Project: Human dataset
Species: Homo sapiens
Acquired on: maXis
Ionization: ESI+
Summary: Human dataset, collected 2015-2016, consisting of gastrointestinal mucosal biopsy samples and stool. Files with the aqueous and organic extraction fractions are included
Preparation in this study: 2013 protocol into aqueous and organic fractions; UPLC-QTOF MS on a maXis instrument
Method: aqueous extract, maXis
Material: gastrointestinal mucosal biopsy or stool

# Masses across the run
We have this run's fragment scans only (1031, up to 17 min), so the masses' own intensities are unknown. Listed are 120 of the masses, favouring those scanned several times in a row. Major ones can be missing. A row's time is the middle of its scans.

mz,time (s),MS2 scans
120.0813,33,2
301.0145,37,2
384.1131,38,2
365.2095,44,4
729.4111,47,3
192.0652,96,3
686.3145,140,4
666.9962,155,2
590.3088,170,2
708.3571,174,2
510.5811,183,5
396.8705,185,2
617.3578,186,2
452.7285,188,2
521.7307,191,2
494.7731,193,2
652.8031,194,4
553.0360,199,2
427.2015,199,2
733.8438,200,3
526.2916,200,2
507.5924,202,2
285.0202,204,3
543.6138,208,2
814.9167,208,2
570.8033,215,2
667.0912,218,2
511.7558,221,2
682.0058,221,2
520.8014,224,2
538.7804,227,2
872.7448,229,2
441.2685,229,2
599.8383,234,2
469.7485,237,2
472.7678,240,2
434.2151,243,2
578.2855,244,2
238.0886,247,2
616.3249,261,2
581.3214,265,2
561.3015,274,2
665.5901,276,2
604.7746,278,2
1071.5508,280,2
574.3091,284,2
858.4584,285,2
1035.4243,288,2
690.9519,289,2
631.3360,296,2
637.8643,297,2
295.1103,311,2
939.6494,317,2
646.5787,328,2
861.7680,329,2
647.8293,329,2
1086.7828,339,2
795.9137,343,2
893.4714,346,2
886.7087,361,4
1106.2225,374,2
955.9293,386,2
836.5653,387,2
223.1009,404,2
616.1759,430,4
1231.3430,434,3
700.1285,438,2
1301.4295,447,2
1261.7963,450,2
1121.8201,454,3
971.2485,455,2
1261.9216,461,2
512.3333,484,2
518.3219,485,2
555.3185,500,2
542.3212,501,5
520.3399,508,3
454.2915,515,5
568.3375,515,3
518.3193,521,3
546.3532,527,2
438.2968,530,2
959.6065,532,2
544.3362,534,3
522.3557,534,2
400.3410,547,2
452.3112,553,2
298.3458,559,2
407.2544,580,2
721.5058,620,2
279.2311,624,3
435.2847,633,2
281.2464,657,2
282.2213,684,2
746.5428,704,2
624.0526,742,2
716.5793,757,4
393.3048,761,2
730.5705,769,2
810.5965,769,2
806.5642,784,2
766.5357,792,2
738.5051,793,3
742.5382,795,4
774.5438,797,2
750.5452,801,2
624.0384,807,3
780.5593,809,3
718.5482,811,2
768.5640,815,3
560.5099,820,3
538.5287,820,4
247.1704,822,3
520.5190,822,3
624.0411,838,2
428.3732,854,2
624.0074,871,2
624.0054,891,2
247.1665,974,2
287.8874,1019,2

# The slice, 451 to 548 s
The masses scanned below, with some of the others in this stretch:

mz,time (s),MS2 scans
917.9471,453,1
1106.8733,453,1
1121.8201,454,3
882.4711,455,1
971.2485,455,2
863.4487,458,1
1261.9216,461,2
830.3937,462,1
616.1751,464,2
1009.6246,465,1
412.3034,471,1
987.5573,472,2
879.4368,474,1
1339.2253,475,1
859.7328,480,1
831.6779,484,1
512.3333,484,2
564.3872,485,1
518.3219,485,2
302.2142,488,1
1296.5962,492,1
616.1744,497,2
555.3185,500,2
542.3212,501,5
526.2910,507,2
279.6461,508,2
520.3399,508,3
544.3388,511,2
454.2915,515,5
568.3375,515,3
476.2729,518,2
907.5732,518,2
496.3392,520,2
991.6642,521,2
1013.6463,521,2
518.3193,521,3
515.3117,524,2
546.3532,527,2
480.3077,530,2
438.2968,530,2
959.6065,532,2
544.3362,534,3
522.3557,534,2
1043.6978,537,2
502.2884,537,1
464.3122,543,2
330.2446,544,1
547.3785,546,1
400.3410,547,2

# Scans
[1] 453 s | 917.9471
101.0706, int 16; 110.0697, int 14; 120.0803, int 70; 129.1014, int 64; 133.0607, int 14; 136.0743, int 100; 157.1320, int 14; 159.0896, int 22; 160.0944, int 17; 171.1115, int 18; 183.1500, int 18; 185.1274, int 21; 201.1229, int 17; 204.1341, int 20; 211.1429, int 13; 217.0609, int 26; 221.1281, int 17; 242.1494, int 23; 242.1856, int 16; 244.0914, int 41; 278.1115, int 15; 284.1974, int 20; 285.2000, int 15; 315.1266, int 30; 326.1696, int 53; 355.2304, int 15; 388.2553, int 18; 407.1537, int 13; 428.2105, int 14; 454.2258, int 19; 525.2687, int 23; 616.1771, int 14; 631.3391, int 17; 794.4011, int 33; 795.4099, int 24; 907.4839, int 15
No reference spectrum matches. No confident formula. Fragments with one fitting formula: 101.0706 C4H9N2O+.

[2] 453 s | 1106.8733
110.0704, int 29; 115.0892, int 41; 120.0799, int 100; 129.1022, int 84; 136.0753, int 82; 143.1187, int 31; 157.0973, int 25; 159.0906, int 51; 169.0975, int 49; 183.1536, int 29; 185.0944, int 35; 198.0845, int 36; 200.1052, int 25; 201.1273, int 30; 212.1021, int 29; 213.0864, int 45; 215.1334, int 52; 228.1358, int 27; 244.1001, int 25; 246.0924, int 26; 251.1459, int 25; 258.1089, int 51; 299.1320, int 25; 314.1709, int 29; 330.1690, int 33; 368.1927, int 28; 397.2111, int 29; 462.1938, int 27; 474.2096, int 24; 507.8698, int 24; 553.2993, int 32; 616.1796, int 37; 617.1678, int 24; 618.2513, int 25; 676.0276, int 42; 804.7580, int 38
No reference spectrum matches. No confident formula. Fragments with one fitting formula: 143.1187 C7H15N2O+.

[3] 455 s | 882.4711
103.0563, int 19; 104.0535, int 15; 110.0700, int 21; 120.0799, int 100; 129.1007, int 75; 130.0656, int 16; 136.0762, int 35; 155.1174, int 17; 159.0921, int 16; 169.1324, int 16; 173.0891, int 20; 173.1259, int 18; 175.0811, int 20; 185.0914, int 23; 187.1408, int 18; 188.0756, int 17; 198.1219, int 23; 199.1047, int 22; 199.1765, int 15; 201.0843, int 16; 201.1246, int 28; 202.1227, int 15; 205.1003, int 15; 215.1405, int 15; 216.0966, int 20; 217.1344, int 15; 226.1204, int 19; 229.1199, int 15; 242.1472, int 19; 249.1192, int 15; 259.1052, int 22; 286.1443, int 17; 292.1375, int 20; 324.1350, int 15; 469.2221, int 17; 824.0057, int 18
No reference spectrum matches. No confident formula. Fragments with one fitting formula: 136.0762 C8H10NO+, 130.0656 C9H8N+.

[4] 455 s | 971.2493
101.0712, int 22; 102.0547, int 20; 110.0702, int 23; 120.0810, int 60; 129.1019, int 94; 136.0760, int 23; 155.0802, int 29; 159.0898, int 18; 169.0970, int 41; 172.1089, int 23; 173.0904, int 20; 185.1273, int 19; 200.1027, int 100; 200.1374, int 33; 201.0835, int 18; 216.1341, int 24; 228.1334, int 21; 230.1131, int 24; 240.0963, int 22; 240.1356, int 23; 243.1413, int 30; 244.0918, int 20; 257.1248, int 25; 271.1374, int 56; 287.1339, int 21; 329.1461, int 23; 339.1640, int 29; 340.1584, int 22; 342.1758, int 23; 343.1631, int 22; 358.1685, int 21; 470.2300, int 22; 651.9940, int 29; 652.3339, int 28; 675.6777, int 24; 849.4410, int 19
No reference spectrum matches. No confident formula. Fragments with one fitting formula: 102.0547 C4H8NO2+, 101.0712 C4H9N2O+.

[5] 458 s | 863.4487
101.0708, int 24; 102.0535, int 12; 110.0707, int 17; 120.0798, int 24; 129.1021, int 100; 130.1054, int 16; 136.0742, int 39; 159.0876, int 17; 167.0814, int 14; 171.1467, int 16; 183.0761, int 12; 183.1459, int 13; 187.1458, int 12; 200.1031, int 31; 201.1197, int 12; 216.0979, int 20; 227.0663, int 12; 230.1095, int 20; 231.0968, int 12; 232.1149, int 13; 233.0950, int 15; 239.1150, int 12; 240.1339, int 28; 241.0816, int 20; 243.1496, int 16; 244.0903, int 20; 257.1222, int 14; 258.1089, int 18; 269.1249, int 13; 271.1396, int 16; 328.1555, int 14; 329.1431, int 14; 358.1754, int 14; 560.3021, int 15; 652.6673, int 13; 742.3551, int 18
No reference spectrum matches. No confident formula. Fragments with one fitting formula: 102.0535 C4H8NO2+, 101.0708 C4H9N2O+.

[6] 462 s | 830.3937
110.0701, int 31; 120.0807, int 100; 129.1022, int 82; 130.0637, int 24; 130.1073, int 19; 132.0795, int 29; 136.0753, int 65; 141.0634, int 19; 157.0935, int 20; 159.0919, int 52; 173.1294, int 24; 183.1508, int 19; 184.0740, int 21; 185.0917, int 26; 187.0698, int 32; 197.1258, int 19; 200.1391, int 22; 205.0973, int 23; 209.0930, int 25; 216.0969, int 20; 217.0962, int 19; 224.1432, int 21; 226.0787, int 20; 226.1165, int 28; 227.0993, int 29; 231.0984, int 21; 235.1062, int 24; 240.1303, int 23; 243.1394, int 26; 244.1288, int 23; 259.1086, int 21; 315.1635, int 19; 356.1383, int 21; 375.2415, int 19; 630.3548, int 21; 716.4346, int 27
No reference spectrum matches. No confident formula.

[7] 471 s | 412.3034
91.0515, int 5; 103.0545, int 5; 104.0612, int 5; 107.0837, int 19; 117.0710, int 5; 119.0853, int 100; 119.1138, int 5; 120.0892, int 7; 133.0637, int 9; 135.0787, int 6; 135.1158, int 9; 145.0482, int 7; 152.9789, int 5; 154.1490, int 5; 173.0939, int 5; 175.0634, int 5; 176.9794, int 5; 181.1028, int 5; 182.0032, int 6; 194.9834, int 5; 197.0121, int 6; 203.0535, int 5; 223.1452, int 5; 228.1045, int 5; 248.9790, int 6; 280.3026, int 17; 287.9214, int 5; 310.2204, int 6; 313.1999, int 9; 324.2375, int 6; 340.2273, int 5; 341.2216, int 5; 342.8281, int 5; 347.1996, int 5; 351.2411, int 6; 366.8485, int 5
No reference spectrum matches. No confident formula. Fragments with one fitting formula: 119.0853 C9H11+, 103.0545 C8H7+.

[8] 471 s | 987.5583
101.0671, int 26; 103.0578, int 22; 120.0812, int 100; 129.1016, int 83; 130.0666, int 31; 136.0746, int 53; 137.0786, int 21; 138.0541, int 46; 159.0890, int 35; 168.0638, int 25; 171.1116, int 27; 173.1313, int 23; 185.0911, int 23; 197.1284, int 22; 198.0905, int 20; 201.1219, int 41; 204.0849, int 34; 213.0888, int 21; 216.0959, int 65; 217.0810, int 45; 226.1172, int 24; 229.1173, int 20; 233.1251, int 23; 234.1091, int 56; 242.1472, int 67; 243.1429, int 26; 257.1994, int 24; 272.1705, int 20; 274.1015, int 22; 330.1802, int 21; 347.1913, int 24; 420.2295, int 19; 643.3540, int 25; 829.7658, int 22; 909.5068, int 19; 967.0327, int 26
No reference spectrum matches. No confident formula. Precursor loses C6H6 to 909.5068.

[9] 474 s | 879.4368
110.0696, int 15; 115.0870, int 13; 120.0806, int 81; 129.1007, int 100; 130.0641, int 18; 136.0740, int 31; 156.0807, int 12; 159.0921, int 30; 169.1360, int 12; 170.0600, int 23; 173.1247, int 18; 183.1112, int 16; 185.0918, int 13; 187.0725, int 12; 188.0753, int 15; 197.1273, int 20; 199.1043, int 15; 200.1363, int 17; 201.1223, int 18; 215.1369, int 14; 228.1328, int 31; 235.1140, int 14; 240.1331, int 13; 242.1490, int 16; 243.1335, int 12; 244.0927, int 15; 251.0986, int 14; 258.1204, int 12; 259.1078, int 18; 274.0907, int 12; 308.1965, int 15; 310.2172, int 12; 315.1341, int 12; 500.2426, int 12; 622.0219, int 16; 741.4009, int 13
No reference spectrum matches. No confident formula. Fragments with one fitting formula: 156.0807 C11H10N+, 115.0870 C5H11N2O+.

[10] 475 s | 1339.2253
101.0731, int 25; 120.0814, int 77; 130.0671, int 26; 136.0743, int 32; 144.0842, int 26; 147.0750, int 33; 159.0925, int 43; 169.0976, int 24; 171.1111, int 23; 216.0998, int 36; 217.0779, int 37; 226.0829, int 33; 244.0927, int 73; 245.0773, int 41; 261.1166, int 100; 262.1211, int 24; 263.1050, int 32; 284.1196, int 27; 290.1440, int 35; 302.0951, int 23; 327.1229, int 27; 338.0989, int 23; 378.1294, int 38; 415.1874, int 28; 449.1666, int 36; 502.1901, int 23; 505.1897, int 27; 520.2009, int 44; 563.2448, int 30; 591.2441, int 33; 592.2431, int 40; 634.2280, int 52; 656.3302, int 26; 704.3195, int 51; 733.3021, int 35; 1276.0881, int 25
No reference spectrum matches. No confident formula. Fragments with one fitting formula: 147.0750 C5H11N2O3+.

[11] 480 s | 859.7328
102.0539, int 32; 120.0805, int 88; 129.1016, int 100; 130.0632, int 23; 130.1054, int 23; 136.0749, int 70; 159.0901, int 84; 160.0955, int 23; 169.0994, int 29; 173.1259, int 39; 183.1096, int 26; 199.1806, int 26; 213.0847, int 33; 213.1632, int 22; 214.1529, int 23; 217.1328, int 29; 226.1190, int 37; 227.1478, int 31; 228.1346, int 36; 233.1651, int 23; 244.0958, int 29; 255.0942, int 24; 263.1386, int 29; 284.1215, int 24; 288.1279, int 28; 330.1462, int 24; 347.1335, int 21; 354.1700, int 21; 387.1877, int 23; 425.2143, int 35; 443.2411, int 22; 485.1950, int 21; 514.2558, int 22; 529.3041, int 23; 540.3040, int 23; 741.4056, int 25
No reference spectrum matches. No confident formula. Fragments with one fitting formula: 102.0539 C4H8NO2+.

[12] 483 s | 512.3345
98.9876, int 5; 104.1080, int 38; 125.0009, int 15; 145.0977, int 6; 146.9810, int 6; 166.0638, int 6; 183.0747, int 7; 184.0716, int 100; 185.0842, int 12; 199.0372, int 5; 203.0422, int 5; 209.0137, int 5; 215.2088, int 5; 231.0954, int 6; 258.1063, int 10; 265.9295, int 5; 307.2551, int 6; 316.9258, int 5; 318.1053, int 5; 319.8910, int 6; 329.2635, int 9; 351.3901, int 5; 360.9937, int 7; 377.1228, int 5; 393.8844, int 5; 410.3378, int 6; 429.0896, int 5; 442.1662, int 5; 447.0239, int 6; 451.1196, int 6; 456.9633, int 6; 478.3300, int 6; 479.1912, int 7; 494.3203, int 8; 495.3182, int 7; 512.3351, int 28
Ion formula probably C24H51NO8P+. Confidence 0.78.
Annotated peaks:
- 512.3351 = C24H51NO8P+ (precursor)
- 494.3203 = C24H49NO7P+
- 410.3378 = C21H49NO4P+
- 184.0716 = C5H15NO4P+
- 166.0638 = C12H8N+
- 104.1080 = C5H14NO+

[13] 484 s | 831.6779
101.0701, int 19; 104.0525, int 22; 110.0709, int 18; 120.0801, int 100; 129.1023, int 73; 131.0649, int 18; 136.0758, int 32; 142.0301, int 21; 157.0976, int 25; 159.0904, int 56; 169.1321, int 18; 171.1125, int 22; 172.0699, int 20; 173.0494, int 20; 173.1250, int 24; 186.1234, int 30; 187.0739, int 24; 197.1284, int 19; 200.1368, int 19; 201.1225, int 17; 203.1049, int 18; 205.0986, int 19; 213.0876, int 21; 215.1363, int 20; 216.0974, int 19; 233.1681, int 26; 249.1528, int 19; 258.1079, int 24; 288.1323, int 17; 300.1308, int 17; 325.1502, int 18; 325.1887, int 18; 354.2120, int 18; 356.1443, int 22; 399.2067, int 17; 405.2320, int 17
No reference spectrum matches. No confident formula. Fragments with one fitting formula: 172.0699 C6H10N3O3+, 101.0701 C4H9N2O+.

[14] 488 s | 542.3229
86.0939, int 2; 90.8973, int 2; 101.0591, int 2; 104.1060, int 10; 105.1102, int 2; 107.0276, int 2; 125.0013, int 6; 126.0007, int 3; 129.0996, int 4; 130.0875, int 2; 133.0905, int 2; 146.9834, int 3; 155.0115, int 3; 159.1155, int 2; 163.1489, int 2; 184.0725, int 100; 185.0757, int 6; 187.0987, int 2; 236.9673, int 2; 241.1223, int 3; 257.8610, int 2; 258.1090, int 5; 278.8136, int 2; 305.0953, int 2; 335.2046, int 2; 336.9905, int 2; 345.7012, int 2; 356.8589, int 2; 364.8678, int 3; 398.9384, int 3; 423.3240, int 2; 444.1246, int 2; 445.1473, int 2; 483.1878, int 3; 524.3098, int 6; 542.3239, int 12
Likely the lipid LPC 20:5 (C28H48NO7P, [M+H]+). Confidence 0.79.
Annotated peaks:
- 542.3239 = C28H49NO7P+ (precursor)
- 524.3098 = C28H47NO6P+
- 258.1090 = C8H21NO6P+
- 184.0725 = C5H15NO4P+
- 104.1060 = C5H14NO+

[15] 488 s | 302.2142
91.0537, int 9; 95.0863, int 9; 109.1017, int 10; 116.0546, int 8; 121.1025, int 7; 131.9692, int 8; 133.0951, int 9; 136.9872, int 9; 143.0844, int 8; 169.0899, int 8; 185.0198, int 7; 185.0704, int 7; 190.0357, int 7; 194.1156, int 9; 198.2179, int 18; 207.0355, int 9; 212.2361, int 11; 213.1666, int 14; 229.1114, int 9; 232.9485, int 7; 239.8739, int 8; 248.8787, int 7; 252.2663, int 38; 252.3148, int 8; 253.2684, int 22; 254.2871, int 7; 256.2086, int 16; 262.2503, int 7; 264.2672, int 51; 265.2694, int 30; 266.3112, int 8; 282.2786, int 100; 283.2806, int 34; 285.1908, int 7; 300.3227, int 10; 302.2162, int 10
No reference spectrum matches. No confident formula. Precursor loses CH2O2 to 256.2086. Fragments with one fitting formula: 109.1017 C8H13+, 95.0863 C7H11+, 91.0537 C7H7+.

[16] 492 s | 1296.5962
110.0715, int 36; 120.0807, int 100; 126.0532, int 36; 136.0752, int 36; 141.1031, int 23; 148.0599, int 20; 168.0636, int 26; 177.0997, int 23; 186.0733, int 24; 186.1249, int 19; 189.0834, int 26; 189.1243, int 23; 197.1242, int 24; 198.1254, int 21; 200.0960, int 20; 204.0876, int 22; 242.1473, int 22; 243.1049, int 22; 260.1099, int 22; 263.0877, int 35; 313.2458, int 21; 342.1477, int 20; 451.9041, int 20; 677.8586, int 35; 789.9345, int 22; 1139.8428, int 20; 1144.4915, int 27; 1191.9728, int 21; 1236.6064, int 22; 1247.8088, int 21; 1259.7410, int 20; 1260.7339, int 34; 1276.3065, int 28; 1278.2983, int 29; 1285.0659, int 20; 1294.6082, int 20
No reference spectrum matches. No confident formula. Fragments with one fitting formula: 141.1031 C7H13N2O+.

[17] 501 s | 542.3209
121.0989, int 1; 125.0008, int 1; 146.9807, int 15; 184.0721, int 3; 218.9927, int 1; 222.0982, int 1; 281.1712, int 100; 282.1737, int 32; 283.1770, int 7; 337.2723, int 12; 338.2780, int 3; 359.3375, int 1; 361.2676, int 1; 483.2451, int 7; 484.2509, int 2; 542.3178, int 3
Ion formula probably C28H49NO7P+. This scan alone may not settle the call. Much of the strong signal is not assigned to this ion.

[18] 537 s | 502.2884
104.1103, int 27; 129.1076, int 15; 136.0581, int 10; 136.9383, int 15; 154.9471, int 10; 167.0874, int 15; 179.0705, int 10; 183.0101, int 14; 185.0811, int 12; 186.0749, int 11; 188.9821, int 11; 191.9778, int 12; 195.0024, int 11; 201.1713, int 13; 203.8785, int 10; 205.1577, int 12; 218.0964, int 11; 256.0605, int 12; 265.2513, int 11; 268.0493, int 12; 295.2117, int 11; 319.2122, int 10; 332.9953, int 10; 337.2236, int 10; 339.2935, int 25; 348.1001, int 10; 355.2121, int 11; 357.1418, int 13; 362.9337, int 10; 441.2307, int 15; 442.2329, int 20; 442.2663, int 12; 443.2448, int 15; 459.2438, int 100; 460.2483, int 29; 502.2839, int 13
Ion formula C23H46NNaO7P+; adduct and structure open. This scan alone may not settle the call.

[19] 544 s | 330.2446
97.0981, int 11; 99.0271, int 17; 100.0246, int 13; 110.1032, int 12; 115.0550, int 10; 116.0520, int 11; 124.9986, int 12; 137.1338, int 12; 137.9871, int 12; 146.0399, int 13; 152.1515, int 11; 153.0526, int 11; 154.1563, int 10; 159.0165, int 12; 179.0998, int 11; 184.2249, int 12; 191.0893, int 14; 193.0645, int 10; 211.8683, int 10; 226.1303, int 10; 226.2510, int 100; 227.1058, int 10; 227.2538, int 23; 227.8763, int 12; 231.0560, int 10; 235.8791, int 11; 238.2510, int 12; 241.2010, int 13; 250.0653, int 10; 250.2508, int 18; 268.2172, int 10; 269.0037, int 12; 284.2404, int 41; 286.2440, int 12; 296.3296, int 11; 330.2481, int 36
Ion formula probably C18H36NO2S+. This scan alone may not settle the call.

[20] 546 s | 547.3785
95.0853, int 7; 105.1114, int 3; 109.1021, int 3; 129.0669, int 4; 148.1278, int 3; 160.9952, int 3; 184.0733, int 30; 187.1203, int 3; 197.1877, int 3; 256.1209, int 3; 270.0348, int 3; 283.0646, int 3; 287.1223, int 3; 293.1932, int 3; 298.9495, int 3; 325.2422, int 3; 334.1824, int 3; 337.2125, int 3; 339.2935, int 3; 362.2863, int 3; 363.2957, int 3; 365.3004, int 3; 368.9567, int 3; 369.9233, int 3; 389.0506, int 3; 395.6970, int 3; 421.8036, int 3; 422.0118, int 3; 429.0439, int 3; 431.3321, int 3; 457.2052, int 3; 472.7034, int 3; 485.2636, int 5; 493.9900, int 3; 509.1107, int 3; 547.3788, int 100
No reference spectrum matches. No confident formula. Fragments with one fitting formula: 109.1021 C8H13+, 95.0853 C7H11+.

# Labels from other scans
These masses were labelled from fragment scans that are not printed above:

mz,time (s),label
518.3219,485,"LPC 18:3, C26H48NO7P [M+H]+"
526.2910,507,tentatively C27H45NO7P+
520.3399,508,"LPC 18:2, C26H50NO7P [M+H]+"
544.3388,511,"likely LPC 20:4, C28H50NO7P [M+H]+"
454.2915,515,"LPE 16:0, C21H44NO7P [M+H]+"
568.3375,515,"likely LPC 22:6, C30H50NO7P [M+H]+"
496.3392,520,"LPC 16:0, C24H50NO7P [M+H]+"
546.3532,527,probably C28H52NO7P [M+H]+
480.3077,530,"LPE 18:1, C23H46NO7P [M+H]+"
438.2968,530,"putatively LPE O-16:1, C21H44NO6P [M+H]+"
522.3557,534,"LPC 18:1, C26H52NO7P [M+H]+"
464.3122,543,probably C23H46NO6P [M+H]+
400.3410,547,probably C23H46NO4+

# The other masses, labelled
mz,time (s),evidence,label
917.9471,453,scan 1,unknown
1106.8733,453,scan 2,unknown
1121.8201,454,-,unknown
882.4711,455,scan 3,unknown
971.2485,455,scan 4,unknown
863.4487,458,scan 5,unknown
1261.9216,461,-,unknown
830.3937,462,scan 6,unknown
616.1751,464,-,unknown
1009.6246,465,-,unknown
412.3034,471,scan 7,unknown
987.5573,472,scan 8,unknown
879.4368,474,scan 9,unknown
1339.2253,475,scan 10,unknown
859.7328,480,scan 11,unknown
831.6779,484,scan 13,unknown
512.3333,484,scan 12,tentatively C24H51NO8P+
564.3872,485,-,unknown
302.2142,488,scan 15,unknown
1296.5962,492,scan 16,unknown
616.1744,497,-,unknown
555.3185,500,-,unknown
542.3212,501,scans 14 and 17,"likely LPC 20:5, C28H48NO7P [M+H]+"
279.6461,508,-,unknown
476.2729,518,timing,probably [M+Na]+ of the molecule that gives 454.2915 (LPE 16:0)
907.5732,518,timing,probably [2M+H]+ of the molecule that gives 454.2915 (LPE 16:0)
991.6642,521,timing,probably [2M+H]+ of the molecule that gives 496.3392 (LPC 16:0)
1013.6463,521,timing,probably [2M+Na]+ of the molecule that gives 496.3392 (LPC 16:0)
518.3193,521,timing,probably [M+Na]+ of the molecule that gives 496.3392 (LPC 16:0)
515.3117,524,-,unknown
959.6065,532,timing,probably [2M+H]+ of the molecule that gives 480.3077 (LPE 18:1)
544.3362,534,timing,probably [M+Na]+ of the molecule that gives 522.3557 (LPC 18:1)
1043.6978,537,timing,probably [2M+H]+ of the molecule that gives 522.3557 (LPC 18:1)
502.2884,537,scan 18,probably C23H46NNaO7P+
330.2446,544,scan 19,tentatively C18H36NO2S+
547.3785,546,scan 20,unknown

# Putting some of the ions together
- At 515 s, 3 masses probably come from one molecule, LPE 16:0 (C21H44NO7P): 454.2915 [M+H]+, 476.2729 [M+Na]+ and 907.5732 [2M+H]+.
- At 520 s, 4 masses probably come from one molecule, LPC 16:0 (C24H50NO7P): 496.3392 [M+H]+, 518.3193 [M+Na]+, 991.6642 [2M+H]+ and 1013.6463 [2M+Na]+.
- At 530 s, 2 masses probably come from one molecule, LPE 18:1 (C23H46NO7P): 480.3077 [M+H]+ and 959.6065 [2M+H]+.
- At 534 s, 3 masses probably come from one molecule, LPC 18:1 (C26H52NO7P): 522.3557 [M+H]+, 544.3362 [M+Na]+ and 1043.6978 [2M+H]+.